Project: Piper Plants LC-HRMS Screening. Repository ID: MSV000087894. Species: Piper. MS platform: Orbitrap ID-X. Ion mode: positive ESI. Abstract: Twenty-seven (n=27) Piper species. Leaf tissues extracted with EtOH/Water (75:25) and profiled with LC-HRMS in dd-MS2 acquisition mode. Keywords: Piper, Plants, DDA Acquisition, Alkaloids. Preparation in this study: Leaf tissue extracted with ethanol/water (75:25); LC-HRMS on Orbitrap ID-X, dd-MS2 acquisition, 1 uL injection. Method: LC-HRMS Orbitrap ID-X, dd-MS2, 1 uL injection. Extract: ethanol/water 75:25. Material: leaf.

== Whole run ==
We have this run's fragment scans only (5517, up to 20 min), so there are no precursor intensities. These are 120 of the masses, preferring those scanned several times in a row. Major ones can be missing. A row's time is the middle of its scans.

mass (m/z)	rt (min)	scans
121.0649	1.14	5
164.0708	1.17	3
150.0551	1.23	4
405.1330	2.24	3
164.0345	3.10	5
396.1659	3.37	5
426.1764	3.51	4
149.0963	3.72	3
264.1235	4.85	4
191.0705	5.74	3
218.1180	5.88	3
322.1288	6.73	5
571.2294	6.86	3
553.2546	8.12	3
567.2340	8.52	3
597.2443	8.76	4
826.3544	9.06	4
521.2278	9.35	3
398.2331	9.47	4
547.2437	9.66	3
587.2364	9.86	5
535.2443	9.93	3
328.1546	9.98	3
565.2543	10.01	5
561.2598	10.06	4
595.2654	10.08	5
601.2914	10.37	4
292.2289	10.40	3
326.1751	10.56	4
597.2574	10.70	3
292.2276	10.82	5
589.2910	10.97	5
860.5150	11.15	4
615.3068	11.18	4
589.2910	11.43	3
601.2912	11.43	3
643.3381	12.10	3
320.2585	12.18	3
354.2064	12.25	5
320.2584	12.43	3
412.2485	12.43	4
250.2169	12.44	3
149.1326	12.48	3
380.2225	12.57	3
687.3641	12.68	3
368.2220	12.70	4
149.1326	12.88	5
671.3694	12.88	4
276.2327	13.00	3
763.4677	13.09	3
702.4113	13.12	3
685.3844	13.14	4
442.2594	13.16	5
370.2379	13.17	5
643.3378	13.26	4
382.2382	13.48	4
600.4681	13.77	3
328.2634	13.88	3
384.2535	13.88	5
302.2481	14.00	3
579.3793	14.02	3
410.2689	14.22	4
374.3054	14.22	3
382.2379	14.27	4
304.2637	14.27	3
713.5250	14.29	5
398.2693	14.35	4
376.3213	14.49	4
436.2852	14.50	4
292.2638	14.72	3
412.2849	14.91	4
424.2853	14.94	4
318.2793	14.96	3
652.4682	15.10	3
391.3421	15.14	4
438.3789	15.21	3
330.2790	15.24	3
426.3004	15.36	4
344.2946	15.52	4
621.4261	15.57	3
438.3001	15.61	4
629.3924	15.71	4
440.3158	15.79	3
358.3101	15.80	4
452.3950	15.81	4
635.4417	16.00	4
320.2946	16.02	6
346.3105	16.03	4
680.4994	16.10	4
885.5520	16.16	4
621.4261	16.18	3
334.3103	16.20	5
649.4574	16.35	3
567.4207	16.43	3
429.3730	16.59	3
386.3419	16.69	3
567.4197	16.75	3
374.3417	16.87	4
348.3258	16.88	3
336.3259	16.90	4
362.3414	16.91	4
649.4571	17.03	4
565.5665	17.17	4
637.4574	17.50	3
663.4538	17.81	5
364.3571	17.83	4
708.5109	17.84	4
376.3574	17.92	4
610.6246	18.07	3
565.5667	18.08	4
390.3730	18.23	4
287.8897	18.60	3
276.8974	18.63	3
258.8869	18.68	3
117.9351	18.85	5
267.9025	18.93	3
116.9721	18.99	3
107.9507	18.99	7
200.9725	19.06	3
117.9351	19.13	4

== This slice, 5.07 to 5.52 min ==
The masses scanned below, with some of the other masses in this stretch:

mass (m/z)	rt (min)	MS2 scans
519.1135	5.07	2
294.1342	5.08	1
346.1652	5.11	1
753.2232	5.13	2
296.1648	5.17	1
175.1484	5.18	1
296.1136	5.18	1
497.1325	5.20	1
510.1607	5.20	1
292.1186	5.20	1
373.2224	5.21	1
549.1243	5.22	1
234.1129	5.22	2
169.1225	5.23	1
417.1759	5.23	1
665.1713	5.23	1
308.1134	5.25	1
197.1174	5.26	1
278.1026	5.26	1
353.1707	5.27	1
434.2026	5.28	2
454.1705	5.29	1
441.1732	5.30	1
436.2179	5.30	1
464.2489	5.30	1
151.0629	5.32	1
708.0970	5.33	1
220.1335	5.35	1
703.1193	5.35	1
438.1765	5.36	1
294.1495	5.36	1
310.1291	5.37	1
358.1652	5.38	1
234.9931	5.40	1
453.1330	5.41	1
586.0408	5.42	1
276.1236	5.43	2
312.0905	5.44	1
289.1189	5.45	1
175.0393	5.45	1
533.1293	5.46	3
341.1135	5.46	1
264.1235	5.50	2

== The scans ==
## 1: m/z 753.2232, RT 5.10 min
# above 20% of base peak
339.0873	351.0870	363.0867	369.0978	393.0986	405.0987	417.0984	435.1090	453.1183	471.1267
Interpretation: Likely formula C34H40O19 ([M+H]+, ion C34H41O19+).
Peak formulas, by exact mass: 471.1267: C24H23O10+; 453.1183: C24H21O9+; 369.0978: C20H17O7+; 363.0867: C21H15O6+; 351.0870: C20H15O6+; 339.0873: C19H15O6+

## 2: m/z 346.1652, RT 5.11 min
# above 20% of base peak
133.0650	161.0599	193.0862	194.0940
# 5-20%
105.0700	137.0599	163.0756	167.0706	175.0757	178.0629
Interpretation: Ion formula C19H24NO5+; adduct and structure open.
Peak formulas, by exact mass: 194.0940: C11H14O3+•; 193.0862: C11H13O3+; 178.0629: C10H10O3+•; 175.0757: C11H11O2+; 167.0706: C9H11O3+; 163.0756: C10H11O2+; 161.0599: C10H9O2+; 137.0599: C8H9O2+; 133.0650: C9H9O+; 105.0700: C8H9+

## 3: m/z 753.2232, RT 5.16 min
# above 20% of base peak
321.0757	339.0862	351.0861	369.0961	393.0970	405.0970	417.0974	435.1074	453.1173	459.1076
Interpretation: Likely formula C34H40O19 ([M+H]+, ion C34H41O19+). Class: Flavonoids.
Peak formulas, by exact mass: 453.1173: C24H21O9+; 435.1074: C24H19O8+; 405.0970: C23H17O7+; 393.0970: C22H17O7+; 369.0961: C20H17O7+; 351.0861: C20H15O6+; 339.0862: C19H15O6+; 321.0757: C19H13O5+

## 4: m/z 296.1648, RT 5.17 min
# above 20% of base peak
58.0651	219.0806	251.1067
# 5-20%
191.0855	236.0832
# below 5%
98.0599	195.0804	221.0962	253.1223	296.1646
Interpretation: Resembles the [M]+ spectrum of Magnoflorine (COc1ccc2c(c1O)-c1c(O)c(OC)cc3c1C(C2)[N+](C)(C)CC3, m/z 342.1700); the precursor differs by -CH2O2. (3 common, 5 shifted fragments) Ion formula C19H22NO2+. The scaffold is a hypothesis.
Peak formulas, by exact mass: 296.1646: C19H22NO2+ precursor; 253.1223: C17H17O2+; 251.1067: C17H15O2+; 219.0806: C16H11O+; 195.0804: C14H11O+; 191.0855: C15H11+; 58.0651: C3H8N+

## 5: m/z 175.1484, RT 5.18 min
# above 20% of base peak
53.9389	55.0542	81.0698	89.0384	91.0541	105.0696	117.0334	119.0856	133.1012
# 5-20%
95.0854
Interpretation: Ion formula C13H19+; adduct and structure open.
Peak formulas, by exact mass: 133.1012: C10H13+; 119.0856: C9H11+; 105.0696: C8H9+; 95.0854: C7H11+; 91.0541: C7H7+; 89.0384: C7H5+; 81.0698: C6H9+; 55.0542: C4H7+

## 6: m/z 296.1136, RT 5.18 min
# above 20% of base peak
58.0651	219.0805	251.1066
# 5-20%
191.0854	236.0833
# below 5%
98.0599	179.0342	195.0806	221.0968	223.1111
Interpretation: Tentative composition C14H18NO6+. This ion alone may not settle the call. Some main peaks are unassigned, so the spectrum may be mixed.

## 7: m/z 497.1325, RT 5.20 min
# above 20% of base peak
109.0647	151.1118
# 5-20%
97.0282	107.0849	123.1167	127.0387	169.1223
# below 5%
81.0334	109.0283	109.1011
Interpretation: Fragments with one fitting formula: 169.1223 C10H17O2+, 151.1118 C10H15O+, 127.0387 C6H7O3+, 123.1167 C9H15+, 109.0647 C7H9O+, 107.0849 C8H11+, 97.0282 C5H5O2+. Ranked ion formulas (unconfirmed): C26H22N2NaO7+ 0.36.

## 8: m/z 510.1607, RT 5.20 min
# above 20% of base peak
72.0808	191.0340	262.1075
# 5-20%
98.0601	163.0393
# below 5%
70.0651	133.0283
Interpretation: Ion formula C23H28NO12+; adduct and structure open. Class: Cinnamic acids and derivatives.
Peak formulas, by exact mass: 262.1075: C14H16NO4+; 191.0340: C10H7O4+; 163.0393: C9H7O3+; 98.0601: C5H8NO+; 72.0808: C4H10N+

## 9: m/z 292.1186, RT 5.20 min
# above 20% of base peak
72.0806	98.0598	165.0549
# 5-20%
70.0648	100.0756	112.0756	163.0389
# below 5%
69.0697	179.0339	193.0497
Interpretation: Likely formula C15H17NO5 ([M+H]+, ion C15H18NO5+).
Candidates for C15H17NO5 [M+H]+, with the chance of each: 0.12 COc1cc(C2OC2C(=O)N2CCCC2)cc2c1OCO2 (in silico); 0.88 something else
Peak formulas, by exact mass: 165.0549: C9H9O3+; 163.0389: C9H7O3+; 112.0756: C6H10NO+; 100.0756: C5H10NO+; 98.0598: C5H8NO+; 72.0806: C4H10N+; 70.0648: C4H8N+; 69.0697: C5H9+

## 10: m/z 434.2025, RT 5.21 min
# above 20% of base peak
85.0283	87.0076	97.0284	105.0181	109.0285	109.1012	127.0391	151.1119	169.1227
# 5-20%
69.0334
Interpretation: Likely formula C19H28O10 ([M+NH4]+, ion C19H32NO10+). Class: Prenol lipids.
Peak formulas, by exact mass: 169.1227: C10H17O2+; 151.1119: C10H15O+; 127.0391: C6H7O3+; 109.1012: C8H13+; 109.0285: C6H5O2+; 105.0181: C3H5O4+; 97.0284: C5H5O2+; 87.0076: C3H3O3+; 85.0283: C4H5O2+; 69.0334: C4H5O+

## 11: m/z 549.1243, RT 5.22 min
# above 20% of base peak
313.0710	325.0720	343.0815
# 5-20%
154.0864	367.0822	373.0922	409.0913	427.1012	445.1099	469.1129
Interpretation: Likely formula C25H24O14 ([M+H]+, ion C25H25O14+). Class: Flavonoids.
Peak formulas, by exact mass: 469.1129: C24H21O10+; 427.1012: C22H19O9+; 409.0913: C22H17O8+; 373.0922: C19H17O8+; 367.0822: C20H15O7+; 343.0815: C18H15O7+; 313.0710: C17H13O6+

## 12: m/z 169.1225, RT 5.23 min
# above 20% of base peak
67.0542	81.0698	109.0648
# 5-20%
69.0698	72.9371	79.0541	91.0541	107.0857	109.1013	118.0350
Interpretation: Ion formula C10H17O2+; adduct and structure open.
Candidates for C10H16O2 [M+H]+, with the chance of each: 0.08 diosphenol, CC1=C(O)C(=O)C(C(C)C)CC1; 0.06 2-oxo-3-p-menthenol, CC(C)C1=C(O)C(=O)C(C)CC1; 0.04 cicrotoic acid, CC(=CC(=O)O)C1CCCCC1; 0.82 something else
Peak formulas, by exact mass: 109.1013: C8H13+; 109.0648: C7H9O+; 107.0857: C8H11+; 91.0541: C7H7+; 81.0698: C6H9+; 79.0541: C6H7+; 69.0698: C5H9+; 67.0542: C5H7+

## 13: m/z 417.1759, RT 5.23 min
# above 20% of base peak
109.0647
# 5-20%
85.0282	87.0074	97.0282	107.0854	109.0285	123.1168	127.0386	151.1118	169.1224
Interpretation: Comes out with scan 10, and together they fit one molecule, C19H28O10, as [M+NH4]+ there and [M+H]+ here. The ion is then C19H29O10+.
Peak formulas, by exact mass: 169.1224: C10H17O2+; 151.1118: C10H15O+; 127.0386: C6H7O3+; 123.1168: C9H15+; 109.0647: C7H9O+; 109.0285: C6H5O2+; 107.0854: C8H11+; 97.0282: C5H5O2+; 87.0074: C3H3O3+; 85.0282: C4H5O2+

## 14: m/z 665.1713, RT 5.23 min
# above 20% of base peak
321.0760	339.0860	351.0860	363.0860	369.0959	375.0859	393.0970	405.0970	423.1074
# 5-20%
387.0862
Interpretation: Likely formula C30H32O17 ([M+H]+, ion C30H33O17+). Class: Flavonoids.
Peak formulas, by exact mass: 423.1074: C23H19O8+; 405.0970: C23H17O7+; 393.0970: C22H17O7+; 375.0859: C22H15O6+; 369.0959: C20H17O7+; 363.0860: C21H15O6+; 351.0860: C20H15O6+; 339.0860: C19H15O6+; 321.0760: C19H13O5+

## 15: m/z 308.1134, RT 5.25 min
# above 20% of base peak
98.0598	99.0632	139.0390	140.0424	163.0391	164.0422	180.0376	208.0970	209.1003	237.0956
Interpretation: Ion formula C15H18NO6+; adduct and structure open. A better scan would help confirm this. Some main peaks are unassigned, so the spectrum may be mixed.

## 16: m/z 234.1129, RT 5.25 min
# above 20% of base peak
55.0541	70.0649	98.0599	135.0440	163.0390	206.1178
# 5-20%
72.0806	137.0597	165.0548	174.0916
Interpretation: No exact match. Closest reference: Piperlotine A, COc1ccc(C=CC(=O)N2CCCC2)cc1 ([M+H]+ 232.1332), shifted by +1.9793 (+O -CH2). 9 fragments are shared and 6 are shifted. That gives C13H15NO3 ([M+H]+). Treat the relationship as a lead only.
Peak formulas, by exact mass: 163.0390: C9H7O3+; 135.0440: C8H7O2+; 98.0599: C5H8NO+; 72.0806: C4H10N+; 70.0649: C4H8N+; 55.0541: C4H7+

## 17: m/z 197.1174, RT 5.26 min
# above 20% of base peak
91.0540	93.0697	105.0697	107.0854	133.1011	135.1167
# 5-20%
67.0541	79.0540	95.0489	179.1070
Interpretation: Likely formula C11H16O3 ([M+H]+, ion C11H17O3+).
Candidates for C11H16O3 [M+H]+, with the chance of each: 0.28 Loliolide, CC1(C)CC(O)CC2(C)OC(=O)C=C12; 0.09 9-ethyl-8-hydroxy-4-oxatricyclo[5.2.1.02,6]decan-3-one, CCC1C(O)C2CC1C1C(=O)OCC21; 0.07 8-hydroxy-5,5-dimethyl-4-oxatricyclo[5.2.1.02,6]decan-3-one, CC1(C)OC(=O)C2C3CC(O)C(C3)C21; 0.06 8-ethyl-9-hydroxy-4-oxatricyclo[5.2.1.02,6]decan-3-one, CCC1C(O)C2CC1C1COC(=O)C21; 0.50 something else
Peak formulas, by exact mass: 179.1070: C11H15O2+; 135.1167: C10H15+; 133.1011: C10H13+; 107.0854: C8H11+; 105.0697: C8H9+; 95.0489: C6H7O+; 93.0697: C7H9+; 91.0540: C7H7+; 79.0540: C6H7+; 67.0541: C5H7+

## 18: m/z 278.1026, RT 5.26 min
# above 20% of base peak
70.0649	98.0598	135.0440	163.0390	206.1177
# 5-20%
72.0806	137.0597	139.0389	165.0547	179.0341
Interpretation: Likely formula C14H15NO5 ([M+H]+, ion C14H16NO5+).
Peak formulas, by exact mass: 206.1177: C12H16NO2+; 179.0341: C9H7O4+; 165.0547: C9H9O3+; 163.0390: C9H7O3+; 139.0389: C7H7O3+; 137.0597: C8H9O2+; 135.0440: C8H7O2+; 98.0598: C5H8NO+; 72.0806: C4H10N+; 70.0649: C4H8N+

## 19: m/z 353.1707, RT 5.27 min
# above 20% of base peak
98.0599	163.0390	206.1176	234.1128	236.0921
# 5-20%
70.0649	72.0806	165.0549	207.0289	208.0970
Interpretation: Tentative composition C17H25N2O6+.
Peak formulas, by exact mass: 236.0921: C12H14NO4+; 234.1128: C13H16NO3+; 208.0970: C11H14NO3+; 207.0289: C10H7O5+; 206.1176: C12H16NO2+; 165.0549: C9H9O3+; 163.0390: C9H7O3+; 98.0599: C5H8NO+; 72.0806: C4H10N+; 70.0649: C4H8N+

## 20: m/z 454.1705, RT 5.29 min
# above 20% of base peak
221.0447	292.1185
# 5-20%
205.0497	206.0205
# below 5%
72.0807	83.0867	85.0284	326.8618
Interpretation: Tentative composition C21H28NO10+.
Peak formulas, by exact mass: 292.1185: C15H18NO5+; 221.0447: C11H9O5+; 205.0497: C11H9O4+; 85.0284: C4H5O2+

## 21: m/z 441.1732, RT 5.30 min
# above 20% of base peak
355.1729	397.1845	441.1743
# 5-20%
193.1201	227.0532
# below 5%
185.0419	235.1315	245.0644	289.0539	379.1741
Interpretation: Likely formula C19H30O10 ([M+Na]+, ion C19H30NaO10+).
Peak formulas, by exact mass: 441.1743: C19H30NaO10+ precursor; 397.1845: C18H30NaO8+; 355.1729: C16H28NaO7+; 227.0532: C8H12NaO6+; 193.1201: C10H18NaO2+

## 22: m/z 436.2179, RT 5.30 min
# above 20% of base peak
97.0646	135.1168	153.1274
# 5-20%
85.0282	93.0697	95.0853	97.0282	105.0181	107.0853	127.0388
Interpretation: Comes out with scan 21, and the two masses fit one molecule, C19H30O10, as [M+Na]+ there and [M+NH4]+ here. The ion is then C19H34NO10+.
Peak formulas, by exact mass: 153.1274: C10H17O+; 135.1168: C10H15+; 127.0388: C6H7O3+; 107.0853: C8H11+; 105.0181: C3H5O4+; 97.0646: C6H9O+; 97.0282: C5H5O2+; 95.0853: C7H11+; 93.0697: C7H9+; 85.0282: C4H5O2+

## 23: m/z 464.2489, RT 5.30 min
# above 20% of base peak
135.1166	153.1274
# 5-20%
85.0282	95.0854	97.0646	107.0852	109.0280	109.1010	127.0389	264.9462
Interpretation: Tentative composition C21H38NO10+.
Peak formulas, by exact mass: 153.1274: C10H17O+; 135.1166: C10H15+; 127.0389: C6H7O3+; 109.1010: C8H13+; 109.0280: C6H5O2+; 107.0852: C8H11+; 97.0646: C6H9O+; 95.0854: C7H11+; 85.0282: C4H5O2+

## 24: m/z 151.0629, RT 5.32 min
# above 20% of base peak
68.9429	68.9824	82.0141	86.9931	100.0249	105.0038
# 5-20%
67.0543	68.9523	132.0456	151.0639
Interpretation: No annotation.

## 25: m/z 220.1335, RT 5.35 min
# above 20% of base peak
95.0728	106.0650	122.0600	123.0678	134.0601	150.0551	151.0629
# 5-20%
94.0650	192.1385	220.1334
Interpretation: Ion formula C13H18NO2+; adduct and structure open.
Peak formulas, by exact mass: 220.1334: C13H18NO2+ precursor; 192.1385: C12H18NO+; 151.0629: C8H9NO2+•; 150.0551: C8H8NO2+; 134.0601: C8H8NO+; 123.0678: C7H9NO+•; 122.0600: C7H8NO+; 106.0650: C7H8N+; 94.0650: C6H8N+

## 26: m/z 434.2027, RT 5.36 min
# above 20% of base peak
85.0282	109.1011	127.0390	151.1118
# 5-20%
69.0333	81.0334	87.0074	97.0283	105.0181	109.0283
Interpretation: Likely formula C19H28O10 ([M+NH4]+, ion C19H32NO10+).
Peak formulas, by exact mass: 151.1118: C10H15O+; 127.0390: C6H7O3+; 109.1011: C8H13+; 109.0283: C6H5O2+; 105.0181: C3H5O4+; 97.0283: C5H5O2+; 87.0074: C3H3O3+; 85.0282: C4H5O2+; 81.0334: C5H5O+; 69.0333: C4H5O+

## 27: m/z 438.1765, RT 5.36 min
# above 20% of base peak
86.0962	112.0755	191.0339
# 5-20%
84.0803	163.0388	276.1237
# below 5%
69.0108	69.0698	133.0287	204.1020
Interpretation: Ion formula C21H28NO9+; adduct and structure open.
Peak formulas, by exact mass: 276.1237: C15H18NO4+; 191.0339: C10H7O4+; 163.0388: C9H7O3+; 112.0755: C6H10NO+; 86.0962: C5H12N+; 84.0803: C5H10N+; 69.0698: C5H9+

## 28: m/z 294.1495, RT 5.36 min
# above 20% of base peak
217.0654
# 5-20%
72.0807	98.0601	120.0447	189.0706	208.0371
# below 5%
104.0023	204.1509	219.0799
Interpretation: Best formula C19H19NO2 as [M+H]+; not identified further.
Peak formulas, by exact mass: 219.0799: C16H11O+; 217.0654: C16H9O+; 189.0706: C15H9+; 120.0447: C7H6NO+; 98.0601: C5H8NO+; 72.0807: C4H10N+

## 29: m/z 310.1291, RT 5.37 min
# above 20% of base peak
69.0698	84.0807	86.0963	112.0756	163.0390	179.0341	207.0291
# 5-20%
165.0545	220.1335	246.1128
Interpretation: Likely formula C15H19NO6 ([M+H]+, ion C15H20NO6+).
Peak formulas, by exact mass: 246.1128: C14H16NO3+; 220.1335: C13H18NO2+; 207.0291: C10H7O5+; 179.0341: C9H7O4+; 165.0545: C9H9O3+; 163.0390: C9H7O3+; 112.0756: C6H10NO+; 86.0963: C5H12N+; 84.0807: C5H10N+; 69.0698: C5H9+

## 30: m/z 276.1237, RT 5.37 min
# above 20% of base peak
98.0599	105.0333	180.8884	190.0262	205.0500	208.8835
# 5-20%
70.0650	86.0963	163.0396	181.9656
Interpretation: Likely formula C15H17NO4 ([M+H]+, ion C15H18NO4+).
Candidates for C15H17NO4 [M+H]+, with the chance of each: 0.19 COc1cc2c(cc1C=CC(=O)N1CCCC1)OCO2; 0.05 COc1cc(C=CC(=O)N2CCCC2)cc2c1OCO2; 0.76 something else
Peak formulas, by exact mass: 205.0500: C11H9O4+; 190.0262: C10H6O4+•; 163.0396: C9H7O3+; 105.0333: C7H5O+; 98.0599: C5H8NO+; 86.0963: C5H12N+; 70.0650: C4H8N+

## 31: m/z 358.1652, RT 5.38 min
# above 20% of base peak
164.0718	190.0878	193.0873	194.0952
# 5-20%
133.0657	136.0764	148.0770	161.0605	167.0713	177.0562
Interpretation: Tentative composition C20H24NO5+. A better scan would help confirm this.

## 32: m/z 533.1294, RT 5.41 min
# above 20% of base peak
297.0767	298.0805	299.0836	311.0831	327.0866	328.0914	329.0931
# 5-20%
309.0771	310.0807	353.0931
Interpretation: Ion formula C25H25O13+; adduct and structure open. A better scan would help confirm this.

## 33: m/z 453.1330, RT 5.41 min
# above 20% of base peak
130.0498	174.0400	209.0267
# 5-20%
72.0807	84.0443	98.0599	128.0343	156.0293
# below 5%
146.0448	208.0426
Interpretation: Ranked ion formulas (unconfirmed): C20H25N2O8S+ 0.68. The first would be C20H24N2O8S as [M+H]+. If C20H25N2O8S+: fragment formulas: 209.0267 C10H9O3S+, 174.0400 C6H8NO5+, 156.0293 C6H6NO4+, 130.0498 C5H8NO3+, 128.0343 C5H6NO3+, 98.0599 C5H8NO+, 84.0443 C4H6NO+, 72.0807 C4H10N+.

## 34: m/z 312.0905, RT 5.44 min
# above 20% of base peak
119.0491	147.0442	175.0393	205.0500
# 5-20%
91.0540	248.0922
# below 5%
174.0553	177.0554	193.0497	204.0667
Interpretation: Ranked ion formulas (unconfirmed): C14H18NO5S+ 0.64. The first would be C14H17NO5S as [M+H]+. If C14H18NO5S+: fragment formulas: 248.0922 C13H14NO4+, 205.0500 C11H9O4+, 177.0554 C10H9O3+, 175.0393 C10H7O3+, 147.0442 C9H7O2+, 119.0491 C8H7O+, 91.0540 C7H7+.

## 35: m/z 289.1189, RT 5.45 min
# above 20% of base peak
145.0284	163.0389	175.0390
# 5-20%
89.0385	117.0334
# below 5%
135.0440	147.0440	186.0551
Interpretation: Likely formula C15H16N2O4 ([M+H]+, ion C15H17N2O4+).
Peak formulas, by exact mass: 175.0390: C10H7O3+; 163.0389: C9H7O3+; 147.0440: C9H7O2+; 145.0284: C9H5O2+; 135.0440: C8H7O2+; 117.0334: C8H5O+; 89.0385: C7H5+

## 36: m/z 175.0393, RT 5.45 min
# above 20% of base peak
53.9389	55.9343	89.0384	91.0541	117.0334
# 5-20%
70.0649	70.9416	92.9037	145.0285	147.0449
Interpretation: Ion formula C10H7O3+; adduct and structure open. Possibly formed in the source.
Peak formulas, by exact mass: 147.0449: C9H7O2+; 145.0285: C9H5O2+; 117.0334: C8H5O+; 91.0541: C7H7+; 89.0384: C7H5+

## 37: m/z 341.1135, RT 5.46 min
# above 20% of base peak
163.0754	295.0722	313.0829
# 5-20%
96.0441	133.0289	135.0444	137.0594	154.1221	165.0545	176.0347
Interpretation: Tentative composition C18H17N2O5+.
Peak formulas, by exact mass: 313.0829: C16H13N2O5+; 295.0722: C16H11N2O4+; 176.0347: C9H6NO3+; 165.0545: C9H9O3+; 163.0754: C10H11O2+; 137.0594: C8H9O2+; 135.0444: C8H7O2+; 133.0289: C8H5O2+; 96.0441: C5H6NO+

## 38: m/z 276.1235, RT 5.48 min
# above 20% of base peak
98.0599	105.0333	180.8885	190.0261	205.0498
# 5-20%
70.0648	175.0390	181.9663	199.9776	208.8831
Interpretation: Likely formula C15H17NO4 ([M+H]+, ion C15H18NO4+).
Candidates for C15H17NO4 [M+H]+, with the chance of each: 0.19 COc1cc2c(cc1C=CC(=O)N1CCCC1)OCO2; 0.05 COc1cc(C=CC(=O)N2CCCC2)cc2c1OCO2; 0.76 something else
Peak formulas, by exact mass: 205.0498: C11H9O4+; 190.0261: C10H6O4+•; 175.0390: C10H7O3+; 105.0333: C7H5O+; 98.0599: C5H8NO+; 70.0648: C4H8N+

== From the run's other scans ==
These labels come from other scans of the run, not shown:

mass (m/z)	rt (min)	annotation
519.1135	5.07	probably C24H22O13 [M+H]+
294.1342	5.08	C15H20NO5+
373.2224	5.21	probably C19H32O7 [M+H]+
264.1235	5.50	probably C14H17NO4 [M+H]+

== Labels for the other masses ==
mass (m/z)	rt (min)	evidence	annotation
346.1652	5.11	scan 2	C19H24NO5+
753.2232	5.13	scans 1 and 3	probably C34H40O19 [M+H]+
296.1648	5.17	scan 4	C19H22NO2+
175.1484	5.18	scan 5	C13H19+
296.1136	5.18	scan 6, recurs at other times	tentatively C14H18NO6+ (the spectrum may be mixed) (perhaps background, or a peak's tail)
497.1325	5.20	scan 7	unknown
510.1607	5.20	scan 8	C23H28NO12+
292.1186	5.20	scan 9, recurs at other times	probably C15H17NO5 [M+H]+ (perhaps background, or a peak's tail)
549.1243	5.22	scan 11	probably C25H24O14 [M+H]+
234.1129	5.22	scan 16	probably C13H15NO3 [M+H]+
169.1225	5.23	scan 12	C10H17O2+
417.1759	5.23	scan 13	probably C19H28O10 [M+H]+
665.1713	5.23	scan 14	probably C30H32O17 [M+H]+
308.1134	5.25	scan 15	probably C15H18NO6+ (the spectrum may be mixed)
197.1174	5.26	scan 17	probably C11H16O3 [M+H]+
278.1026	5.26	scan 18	probably C14H15NO5 [M+H]+
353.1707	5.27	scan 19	tentatively C17H25N2O6+
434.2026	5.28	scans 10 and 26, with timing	probably [M+NH4]+ of the molecule that gives 417.1759 (C19H28O10)
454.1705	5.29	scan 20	tentatively C21H28NO10+
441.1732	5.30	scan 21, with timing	probably [M+Na]+ of the molecule that gives 436.2179 (C19H30O10)
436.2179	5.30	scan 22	probably C19H30O10 [M+NH4]+
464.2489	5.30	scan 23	tentatively C21H38NO10+
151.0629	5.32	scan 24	unknown
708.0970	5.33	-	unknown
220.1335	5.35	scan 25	C13H18NO2+
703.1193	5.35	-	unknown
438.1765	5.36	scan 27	C21H28NO9+
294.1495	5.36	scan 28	probably C19H19NO2 [M+H]+
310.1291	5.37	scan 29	probably C15H19NO6 [M+H]+
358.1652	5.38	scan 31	tentatively C20H24NO5+
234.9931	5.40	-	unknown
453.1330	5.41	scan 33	unknown
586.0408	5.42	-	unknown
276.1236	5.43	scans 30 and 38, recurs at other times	probably C15H17NO4 [M+H]+ (perhaps background, or a peak's tail)
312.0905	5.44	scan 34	unknown
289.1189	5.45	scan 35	probably C15H16N2O4 [M+H]+
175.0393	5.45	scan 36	C10H7O3+
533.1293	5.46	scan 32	probably C25H25O13+
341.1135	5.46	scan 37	tentatively C18H17N2O5+

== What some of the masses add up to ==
- At 5.23 min, 2 masses probably come from one molecule, C19H28O10: 417.1759 [M+H]+ and 434.2026 [M+NH4]+.
- At 5.30 min, 2 masses probably come from one molecule, C19H30O10: 436.2179 [M+NH4]+ and 441.1732 [M+Na]+.